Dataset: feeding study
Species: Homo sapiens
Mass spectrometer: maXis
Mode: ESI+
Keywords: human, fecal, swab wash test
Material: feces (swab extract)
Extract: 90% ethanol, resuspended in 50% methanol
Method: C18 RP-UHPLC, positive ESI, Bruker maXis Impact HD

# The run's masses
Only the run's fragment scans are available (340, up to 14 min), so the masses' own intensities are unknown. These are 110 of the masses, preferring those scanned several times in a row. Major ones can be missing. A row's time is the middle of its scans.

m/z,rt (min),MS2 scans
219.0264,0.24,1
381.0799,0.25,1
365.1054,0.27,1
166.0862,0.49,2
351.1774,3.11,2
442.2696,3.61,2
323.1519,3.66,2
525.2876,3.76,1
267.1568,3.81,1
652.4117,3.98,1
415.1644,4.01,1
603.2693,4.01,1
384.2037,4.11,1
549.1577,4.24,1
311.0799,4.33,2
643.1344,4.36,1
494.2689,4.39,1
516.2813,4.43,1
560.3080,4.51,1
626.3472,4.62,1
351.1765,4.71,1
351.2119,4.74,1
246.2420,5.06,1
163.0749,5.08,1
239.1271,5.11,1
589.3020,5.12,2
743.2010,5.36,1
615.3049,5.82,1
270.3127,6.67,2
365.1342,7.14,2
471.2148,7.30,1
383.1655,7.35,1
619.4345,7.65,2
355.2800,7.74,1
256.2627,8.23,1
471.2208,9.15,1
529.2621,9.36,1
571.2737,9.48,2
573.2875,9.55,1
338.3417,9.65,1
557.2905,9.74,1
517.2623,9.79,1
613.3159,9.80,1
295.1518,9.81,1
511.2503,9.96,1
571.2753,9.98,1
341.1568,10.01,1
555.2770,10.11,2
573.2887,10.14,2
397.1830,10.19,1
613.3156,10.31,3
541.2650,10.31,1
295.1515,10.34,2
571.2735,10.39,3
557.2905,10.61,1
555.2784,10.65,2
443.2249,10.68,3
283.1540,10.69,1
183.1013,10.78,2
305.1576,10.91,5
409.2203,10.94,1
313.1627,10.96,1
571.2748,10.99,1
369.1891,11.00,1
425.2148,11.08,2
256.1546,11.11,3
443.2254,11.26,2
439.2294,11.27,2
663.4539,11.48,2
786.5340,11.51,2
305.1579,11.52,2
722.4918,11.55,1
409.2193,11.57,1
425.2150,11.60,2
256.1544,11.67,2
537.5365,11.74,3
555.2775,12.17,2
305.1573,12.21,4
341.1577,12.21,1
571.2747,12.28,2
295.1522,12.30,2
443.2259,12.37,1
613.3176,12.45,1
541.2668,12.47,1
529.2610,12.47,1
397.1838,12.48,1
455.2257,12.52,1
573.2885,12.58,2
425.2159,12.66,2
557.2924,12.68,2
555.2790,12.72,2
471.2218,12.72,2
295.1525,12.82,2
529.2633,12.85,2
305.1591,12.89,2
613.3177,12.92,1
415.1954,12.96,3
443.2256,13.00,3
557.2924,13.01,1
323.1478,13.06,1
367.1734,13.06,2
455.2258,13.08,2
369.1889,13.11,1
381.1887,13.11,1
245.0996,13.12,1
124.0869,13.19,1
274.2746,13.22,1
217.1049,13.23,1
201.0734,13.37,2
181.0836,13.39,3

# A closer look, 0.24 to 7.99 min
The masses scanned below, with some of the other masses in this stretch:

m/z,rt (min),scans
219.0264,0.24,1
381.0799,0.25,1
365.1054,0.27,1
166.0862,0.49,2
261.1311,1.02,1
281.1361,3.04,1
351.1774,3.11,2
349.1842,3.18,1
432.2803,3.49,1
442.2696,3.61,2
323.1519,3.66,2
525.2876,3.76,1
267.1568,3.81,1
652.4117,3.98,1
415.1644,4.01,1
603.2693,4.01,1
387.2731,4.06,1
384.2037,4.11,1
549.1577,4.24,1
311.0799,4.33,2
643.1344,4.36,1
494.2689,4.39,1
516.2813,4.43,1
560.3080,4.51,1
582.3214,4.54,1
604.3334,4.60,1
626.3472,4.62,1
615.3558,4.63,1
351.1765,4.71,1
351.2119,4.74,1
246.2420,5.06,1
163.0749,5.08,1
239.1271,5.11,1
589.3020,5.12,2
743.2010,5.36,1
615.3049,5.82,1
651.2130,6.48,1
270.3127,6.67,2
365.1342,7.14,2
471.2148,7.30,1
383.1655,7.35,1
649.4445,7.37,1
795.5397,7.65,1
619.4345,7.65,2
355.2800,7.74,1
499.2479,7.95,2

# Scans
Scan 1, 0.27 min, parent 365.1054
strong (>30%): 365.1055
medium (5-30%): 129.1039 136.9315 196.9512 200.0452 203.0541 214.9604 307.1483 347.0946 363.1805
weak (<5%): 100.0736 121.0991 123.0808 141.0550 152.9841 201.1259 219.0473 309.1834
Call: Precursor loses H2O to 347.0946, C6H10O4 to 219.0473, C6H10O5 to 203.0541. Low-mass fragments fit 129.1039 C6H13N2O+. No formula scored well. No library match.

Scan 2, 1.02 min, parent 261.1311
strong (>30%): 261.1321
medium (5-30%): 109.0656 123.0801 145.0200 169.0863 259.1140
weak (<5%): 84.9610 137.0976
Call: Ion formula probably C10H22NaO6+. Another ion of the same compound would help confirm this.
Assigned peaks:
  109.0656 C7H9O+
  137.0976 C9H13O+
  169.0863 C9H13O3+
  261.1321 C10H22NaO6+ precursor

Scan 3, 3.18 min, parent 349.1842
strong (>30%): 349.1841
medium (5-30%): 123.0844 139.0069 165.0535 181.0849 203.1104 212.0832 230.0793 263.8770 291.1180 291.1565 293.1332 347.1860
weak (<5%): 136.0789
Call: Tentatively Cc1ccc(C2CC(C(F)F)n3ncc(C(=O)NC(C)C)c3N2)cc1 (C18H22F2N4O, [M+H]+).

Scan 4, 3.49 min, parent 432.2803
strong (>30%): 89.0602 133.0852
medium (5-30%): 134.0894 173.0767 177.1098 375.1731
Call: [M+NH4]+ of C18H38O10, probably Nonaethylene glycol, OCCOCCOCCOCCOCCOCCOCCOCCOCCO. Likely class: Organooxygen compounds.
Possible structures for C18H38O10 [M+NH4]+ (probability):
  Nonaethylene glycol, OCCOCCOCCOCCOCCOCCOCCOCCOCCO (0.85)
  not listed (0.15)
Assigned peaks:
  89.0602 C4H9O2+ from *CCOCCO
  133.0852 C6H13O3+ from *CCOCCOCCO

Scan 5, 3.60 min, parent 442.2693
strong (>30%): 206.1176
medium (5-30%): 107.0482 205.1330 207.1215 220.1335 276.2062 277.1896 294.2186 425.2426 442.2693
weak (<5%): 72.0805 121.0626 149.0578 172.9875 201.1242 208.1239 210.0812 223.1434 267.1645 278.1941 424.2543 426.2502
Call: C25H36N3O4+; most likely C25H35N3O4 as [M+H]+. No structure assigned. Likely class: Phenols.
Possible structures for C25H35N3O4 [M+H]+ (probability):
  NCCCCN(CCCNC(=O)CCc1ccc(O)cc1)C(=O)CCc1ccc(O)cc1 (in silico) (0.11)
  O=C(CCc1ccc(O)cc1)NCCCCNCCCNC(=O)CCc1ccc(O)cc1 (in silico) (0.05)
  not listed (0.84)
Assigned peaks:
  107.0482 C7H7O+
  205.1330 C12H17N2O+
  206.1176 C12H16NO2+
  220.1335 C13H18NO2+
  276.2062 C16H26N3O+
  277.1896 C16H25N2O2+
  425.2426 C25H33N2O4+
  442.2693 C25H36N3O4+ precursor

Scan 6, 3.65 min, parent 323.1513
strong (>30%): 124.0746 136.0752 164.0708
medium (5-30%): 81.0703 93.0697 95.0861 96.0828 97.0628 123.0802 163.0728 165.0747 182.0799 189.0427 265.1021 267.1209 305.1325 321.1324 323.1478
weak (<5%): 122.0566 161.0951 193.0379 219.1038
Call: Low-mass fragments fit 95.0861 C7H11+, 81.0703 C6H9+. No formula scored well. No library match.

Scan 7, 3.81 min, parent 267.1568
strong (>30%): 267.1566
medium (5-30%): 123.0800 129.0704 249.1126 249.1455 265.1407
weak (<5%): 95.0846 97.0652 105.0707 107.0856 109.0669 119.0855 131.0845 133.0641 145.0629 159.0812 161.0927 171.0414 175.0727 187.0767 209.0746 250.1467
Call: Ion formula probably C15H23O4+. A better scan would help confirm this.

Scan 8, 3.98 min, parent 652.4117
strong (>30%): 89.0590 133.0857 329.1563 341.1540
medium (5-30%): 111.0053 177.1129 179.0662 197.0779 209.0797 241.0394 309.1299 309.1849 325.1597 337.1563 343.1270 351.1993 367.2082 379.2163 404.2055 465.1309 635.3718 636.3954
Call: [M+NH4]+ of C28H58O15, probably HO-PEG14-OH, OCCOCCOCCOCCOCCOCCOCCOCCOCCOCCOCCOCCOCCOCCO. A better scan would help confirm this.
Possible structures for C28H58O15 [M+NH4]+ (probability):
  HO-PEG14-OH, OCCOCCOCCOCCOCCOCCOCCOCCOCCOCCOCCOCCOCCOCCO (0.73)
  not listed (0.27)
Assigned peaks:
  89.0590 C4H9O2+ from *CCOCCO
  133.0857 C6H13O3+ from *CCOCCOCCO
  177.1129 C8H17O4+ from *CCOCCOCCOCCO
  309.1849 C21H25O2+
  325.1597 C24H21O+
  351.1993 C16H31O8+

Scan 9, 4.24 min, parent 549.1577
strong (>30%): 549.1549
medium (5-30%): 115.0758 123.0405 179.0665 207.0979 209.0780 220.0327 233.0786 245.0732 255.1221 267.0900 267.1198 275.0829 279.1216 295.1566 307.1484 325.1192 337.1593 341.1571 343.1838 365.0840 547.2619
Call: [M+Na]+ of C24H30O13; a weak lead is COc1cc(C(=O)OCC2OC(Oc3cc(OC)c(OC)c(OC)c3)C(O)C(O)C2O)cc(OC)c1O or something close to it. Another ion of the same compound would help confirm this.
Assigned peaks:
  115.0758 C6H11O2+
  207.0979 C10H16NaO3+
  549.1549 C24H30NaO13+ precursor

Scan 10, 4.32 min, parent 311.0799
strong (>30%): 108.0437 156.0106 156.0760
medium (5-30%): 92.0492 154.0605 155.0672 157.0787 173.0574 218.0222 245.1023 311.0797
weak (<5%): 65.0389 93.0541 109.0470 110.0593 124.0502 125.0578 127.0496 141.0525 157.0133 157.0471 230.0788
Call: [M+H]+ of C12H14N4O4S, probably Sulfadimethoxine, COc1cc(NS(=O)(=O)c2ccc(N)cc2)nc(OC)n1. Likely class: Benzene and substituted derivatives.
Possible structures for C12H14N4O4S [M+H]+ (probability):
  Sulfadimethoxine, COc1cc(NS(=O)(=O)c2ccc(N)cc2)nc(OC)n1 (0.79)
  sulphamoprine, COc1cc(OC)nc(NS(=O)(=O)c2ccc(N)cc2)n1 (0.09)
  Sulfadoxine, COc1ncnc(NS(=O)(=O)c2ccc(N)cc2)c1OC (0.05)
  not listed (0.07)
Assigned peaks:
  92.0492 C6H6N+ from *c1ccc(N)cc1
  108.0437 C6H6NO+
  154.0605 C6H8N3O2+ from *Nc1cc(OC)nc(OC)n1
  156.0106 C6H6NO2S+ from *S(=O)(=O)c1ccc(N)cc1
  156.0760 C6H10N3O2+ from *Nc1cc(OC)nc(OC)n1
  173.0574 C6H9N2O4+
  218.0222 C6H8N3O4S+ from *S(=O)(=O)Nc1cc(OC)nc(OC)n1
  245.1023 C12H13N4O2+
  311.0797 C12H15N4O4S+ precursor

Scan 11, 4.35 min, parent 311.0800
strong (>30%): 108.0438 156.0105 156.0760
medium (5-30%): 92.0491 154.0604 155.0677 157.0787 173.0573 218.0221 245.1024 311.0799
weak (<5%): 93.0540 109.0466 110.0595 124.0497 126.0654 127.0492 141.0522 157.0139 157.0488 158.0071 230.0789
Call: [M+H]+ of C12H14N4O4S, probably Sulfadimethoxine, COc1cc(NS(=O)(=O)c2ccc(N)cc2)nc(OC)n1. Likely class: Benzene and substituted derivatives.
Possible structures for C12H14N4O4S [M+H]+ (probability):
  Sulfadimethoxine, COc1cc(NS(=O)(=O)c2ccc(N)cc2)nc(OC)n1 (0.79)
  sulphamoprine, COc1cc(OC)nc(NS(=O)(=O)c2ccc(N)cc2)n1 (0.09)
  Sulfadoxine, COc1ncnc(NS(=O)(=O)c2ccc(N)cc2)c1OC (0.05)
  not listed (0.07)
Assigned peaks:
  92.0491 C6H6N+ from *c1ccc(N)cc1
  108.0438 C6H6NO+
  154.0604 C6H8N3O2+ from *Nc1cc(OC)nc(OC)n1
  156.0105 C6H6NO2S+ from *S(=O)(=O)c1ccc(N)cc1
  156.0760 C6H10N3O2+ from *Nc1cc(OC)nc(OC)n1
  173.0573 C6H9N2O4+
  218.0221 C6H8N3O4S+ from *S(=O)(=O)Nc1cc(OC)nc(OC)n1
  245.1024 C12H13N4O2+
  311.0799 C12H15N4O4S+ precursor

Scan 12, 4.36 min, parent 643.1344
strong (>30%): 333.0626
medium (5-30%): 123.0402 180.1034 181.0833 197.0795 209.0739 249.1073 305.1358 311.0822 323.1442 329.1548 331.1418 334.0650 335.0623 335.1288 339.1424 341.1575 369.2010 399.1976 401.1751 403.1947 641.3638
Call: Elutes with scan 10, and the two masses fit one molecule, C12H14N4O4S, as [M+H]+ there and [2M+Na]+ here. That would make the ion C24H28N8NaO8S2+.

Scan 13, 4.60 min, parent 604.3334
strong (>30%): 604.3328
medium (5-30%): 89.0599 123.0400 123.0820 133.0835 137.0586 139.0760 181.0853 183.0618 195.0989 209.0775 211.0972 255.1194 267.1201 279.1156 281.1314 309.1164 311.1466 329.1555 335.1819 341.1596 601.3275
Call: Low-mass fragments fit 89.0599 C4H9O2+. No formula scored well. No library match.

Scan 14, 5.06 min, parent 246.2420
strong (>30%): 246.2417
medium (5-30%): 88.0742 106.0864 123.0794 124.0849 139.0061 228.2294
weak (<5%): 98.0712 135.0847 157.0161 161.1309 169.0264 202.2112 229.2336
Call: Ion formula C14H32NO2+; adduct and structure open. A better scan would help confirm this.

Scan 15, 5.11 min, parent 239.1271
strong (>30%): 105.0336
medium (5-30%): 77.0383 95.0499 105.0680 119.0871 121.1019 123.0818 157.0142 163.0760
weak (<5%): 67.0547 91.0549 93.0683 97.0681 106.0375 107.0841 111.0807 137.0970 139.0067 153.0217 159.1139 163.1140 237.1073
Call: C13H19O4+; most likely C13H18O4 as [M+H]+. No structure assigned.
Assigned peaks:
  77.0383 C6H5+
  93.0683 C7H9+
  95.0499 C6H7O+
  105.0336 C7H5O+
  107.0841 C8H11+
  111.0807 C7H11O+
  119.0871 C9H11+
  121.1019 C9H13+
  137.0970 C9H13O+
  163.0760 C10H11O2+

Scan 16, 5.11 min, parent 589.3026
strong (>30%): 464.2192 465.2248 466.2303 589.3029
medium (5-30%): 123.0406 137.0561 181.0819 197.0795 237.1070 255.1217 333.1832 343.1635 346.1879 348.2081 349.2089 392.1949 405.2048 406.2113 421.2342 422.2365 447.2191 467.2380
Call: C33H41N4O6+; most likely C33H40N4O6 as [M+H]+. No structure assigned. Likely class: Tetrapyrroles and derivatives.
Possible structures for C33H40N4O6 [M+H]+ (probability):
  CC=C1C(=CC2=NC(=Cc3[nH]c(CC4NC(=O)C(CC)=C4C)c(C)c3CCC(=O)O)C(CCC(=O)O)=C2C)NC(=O)C1C (in silico) (0.13)
  not listed (0.87)
Assigned peaks:
  348.2081 C22H26N3O+
  392.1949 C23H26N3O3+
  406.2113 C24H28N3O3+
  465.2248 C28H33O6+
  466.2303 C26H32N3O5+
  467.2380 C28H35O6+

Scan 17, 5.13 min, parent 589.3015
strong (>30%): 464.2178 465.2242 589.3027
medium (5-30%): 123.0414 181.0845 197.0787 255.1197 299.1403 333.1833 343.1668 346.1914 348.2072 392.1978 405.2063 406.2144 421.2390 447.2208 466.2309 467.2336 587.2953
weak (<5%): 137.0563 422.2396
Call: C33H41N4O6+; most likely C33H40N4O6 as [M+H]+. No structure assigned. Likely class: Tetrapyrroles and derivatives.
Possible structures for C33H40N4O6 [M+H]+ (probability):
  CC=C1C(=CC2=NC(=Cc3[nH]c(CC4NC(=O)C(CC)=C4C)c(C)c3CCC(=O)O)C(CCC(=O)O)=C2C)NC(=O)C1C (in silico) (0.13)
  not listed (0.87)
Assigned peaks:
  346.1914 C22H24N3O+
  348.2072 C22H26N3O+
  465.2242 C28H33O6+
  466.2309 C26H32N3O5+

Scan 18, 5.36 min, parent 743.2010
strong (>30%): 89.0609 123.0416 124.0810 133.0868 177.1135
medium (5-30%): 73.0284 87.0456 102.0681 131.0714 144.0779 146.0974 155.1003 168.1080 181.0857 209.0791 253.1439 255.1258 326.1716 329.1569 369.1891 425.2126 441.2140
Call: Low-mass fragments fit 89.0609 C4H9O2+, 87.0456 C4H7O2+, 73.0284 C3H5O2+. No formula scored well. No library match.

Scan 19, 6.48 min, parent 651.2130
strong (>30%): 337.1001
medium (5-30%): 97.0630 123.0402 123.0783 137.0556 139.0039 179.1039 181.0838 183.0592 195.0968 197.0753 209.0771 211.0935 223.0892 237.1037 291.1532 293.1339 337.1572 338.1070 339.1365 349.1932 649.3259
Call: Ion formula probably C36H36NaO10+. A better scan would help confirm this.
Assigned peaks:
  97.0630 C4H10NaO+
  179.1039 C9H16NaO2+
  211.0935 C9H16NaO4+

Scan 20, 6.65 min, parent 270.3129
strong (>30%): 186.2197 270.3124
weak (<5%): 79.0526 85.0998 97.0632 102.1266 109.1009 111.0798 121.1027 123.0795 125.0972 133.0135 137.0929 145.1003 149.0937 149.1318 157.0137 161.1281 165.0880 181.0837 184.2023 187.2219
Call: Ion formula C18H40N+; adduct and structure open. Likely class: Organonitrogen compounds. A better scan would help confirm this.
Assigned peaks:
  102.1266 C6H16N+
  186.2197 C12H28N+
  270.3124 C18H40N+ precursor

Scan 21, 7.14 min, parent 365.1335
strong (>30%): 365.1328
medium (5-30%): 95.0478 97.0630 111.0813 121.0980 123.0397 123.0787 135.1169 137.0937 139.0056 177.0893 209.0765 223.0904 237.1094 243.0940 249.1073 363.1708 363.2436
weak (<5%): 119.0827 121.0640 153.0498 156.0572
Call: Ion formula probably C20H22NaO5+. A better scan would help confirm this.

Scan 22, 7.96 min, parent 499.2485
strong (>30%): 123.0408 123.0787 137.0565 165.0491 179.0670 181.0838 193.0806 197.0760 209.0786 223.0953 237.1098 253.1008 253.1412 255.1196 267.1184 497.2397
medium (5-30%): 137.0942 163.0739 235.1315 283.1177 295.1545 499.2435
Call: No formula scored well. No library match.

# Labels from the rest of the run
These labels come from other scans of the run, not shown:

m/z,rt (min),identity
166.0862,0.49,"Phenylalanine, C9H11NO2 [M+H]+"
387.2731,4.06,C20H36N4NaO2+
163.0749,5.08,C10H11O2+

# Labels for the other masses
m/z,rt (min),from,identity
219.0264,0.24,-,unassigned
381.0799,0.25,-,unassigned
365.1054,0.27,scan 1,unassigned
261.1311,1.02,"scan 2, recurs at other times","tentatively C10H22NaO6+ (perhaps background, or a peak's tail)"
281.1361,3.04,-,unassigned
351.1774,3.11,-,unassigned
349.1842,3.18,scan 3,"tentatively Cc1ccc(C2CC(C(F)F)n3ncc(C(=O)NC(C)C)c3N2)cc1, C18H22F2N4O [M+H]+"
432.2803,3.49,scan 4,"likely Nonaethylene glycol, C18H38O10 [M+NH4]+, usually a lab contaminant"
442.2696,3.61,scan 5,probably C25H35N3O4 [M+H]+
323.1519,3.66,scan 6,unassigned
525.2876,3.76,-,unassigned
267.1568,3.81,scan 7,tentatively C15H23O4+
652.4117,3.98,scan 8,"likely HO-PEG14-OH, C28H58O15 [M+NH4]+, usually a lab contaminant"
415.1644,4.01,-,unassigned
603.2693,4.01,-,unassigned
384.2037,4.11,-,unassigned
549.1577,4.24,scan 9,"tentatively COc1cc(C(=O)OCC2OC(Oc3cc(OC)c(OC)c(OC)c3)C(O)C(O)C2O)cc(OC)c1O or an isomer, C24H30O13 [M+Na]+"
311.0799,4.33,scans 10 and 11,"likely Sulfadimethoxine, C12H14N4O4S [M+H]+, often an added standard"
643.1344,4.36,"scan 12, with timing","probably [2M+Na]+ of the molecule that gives 311.0799 (likely Sulfadimethoxine), often an added standard"
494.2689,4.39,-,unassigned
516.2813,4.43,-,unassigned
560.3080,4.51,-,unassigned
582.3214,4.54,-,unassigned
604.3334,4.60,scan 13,unassigned
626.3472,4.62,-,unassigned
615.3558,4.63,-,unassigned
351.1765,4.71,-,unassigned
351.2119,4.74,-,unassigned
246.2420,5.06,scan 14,probably C14H32NO2+
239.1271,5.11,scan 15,probably C13H18O4 [M+H]+
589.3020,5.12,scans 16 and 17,probably C33H40N4O6 [M+H]+
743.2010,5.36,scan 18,unassigned
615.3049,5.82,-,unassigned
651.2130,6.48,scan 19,tentatively C36H36NaO10+
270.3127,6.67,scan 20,probably C18H40N+
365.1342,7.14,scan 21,tentatively C20H22NaO5+
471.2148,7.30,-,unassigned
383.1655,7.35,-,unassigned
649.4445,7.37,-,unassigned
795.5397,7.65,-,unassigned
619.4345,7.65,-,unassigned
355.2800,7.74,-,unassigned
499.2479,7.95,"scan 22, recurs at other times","unassigned (perhaps background, or a peak's tail)"

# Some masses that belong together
- At 4.33 min, 2 masses probably come from one molecule, likely Sulfadimethoxine (C12H14N4O4S), often an added standard: 311.0799 [M+H]+ and 643.1344 [2M+Na]+.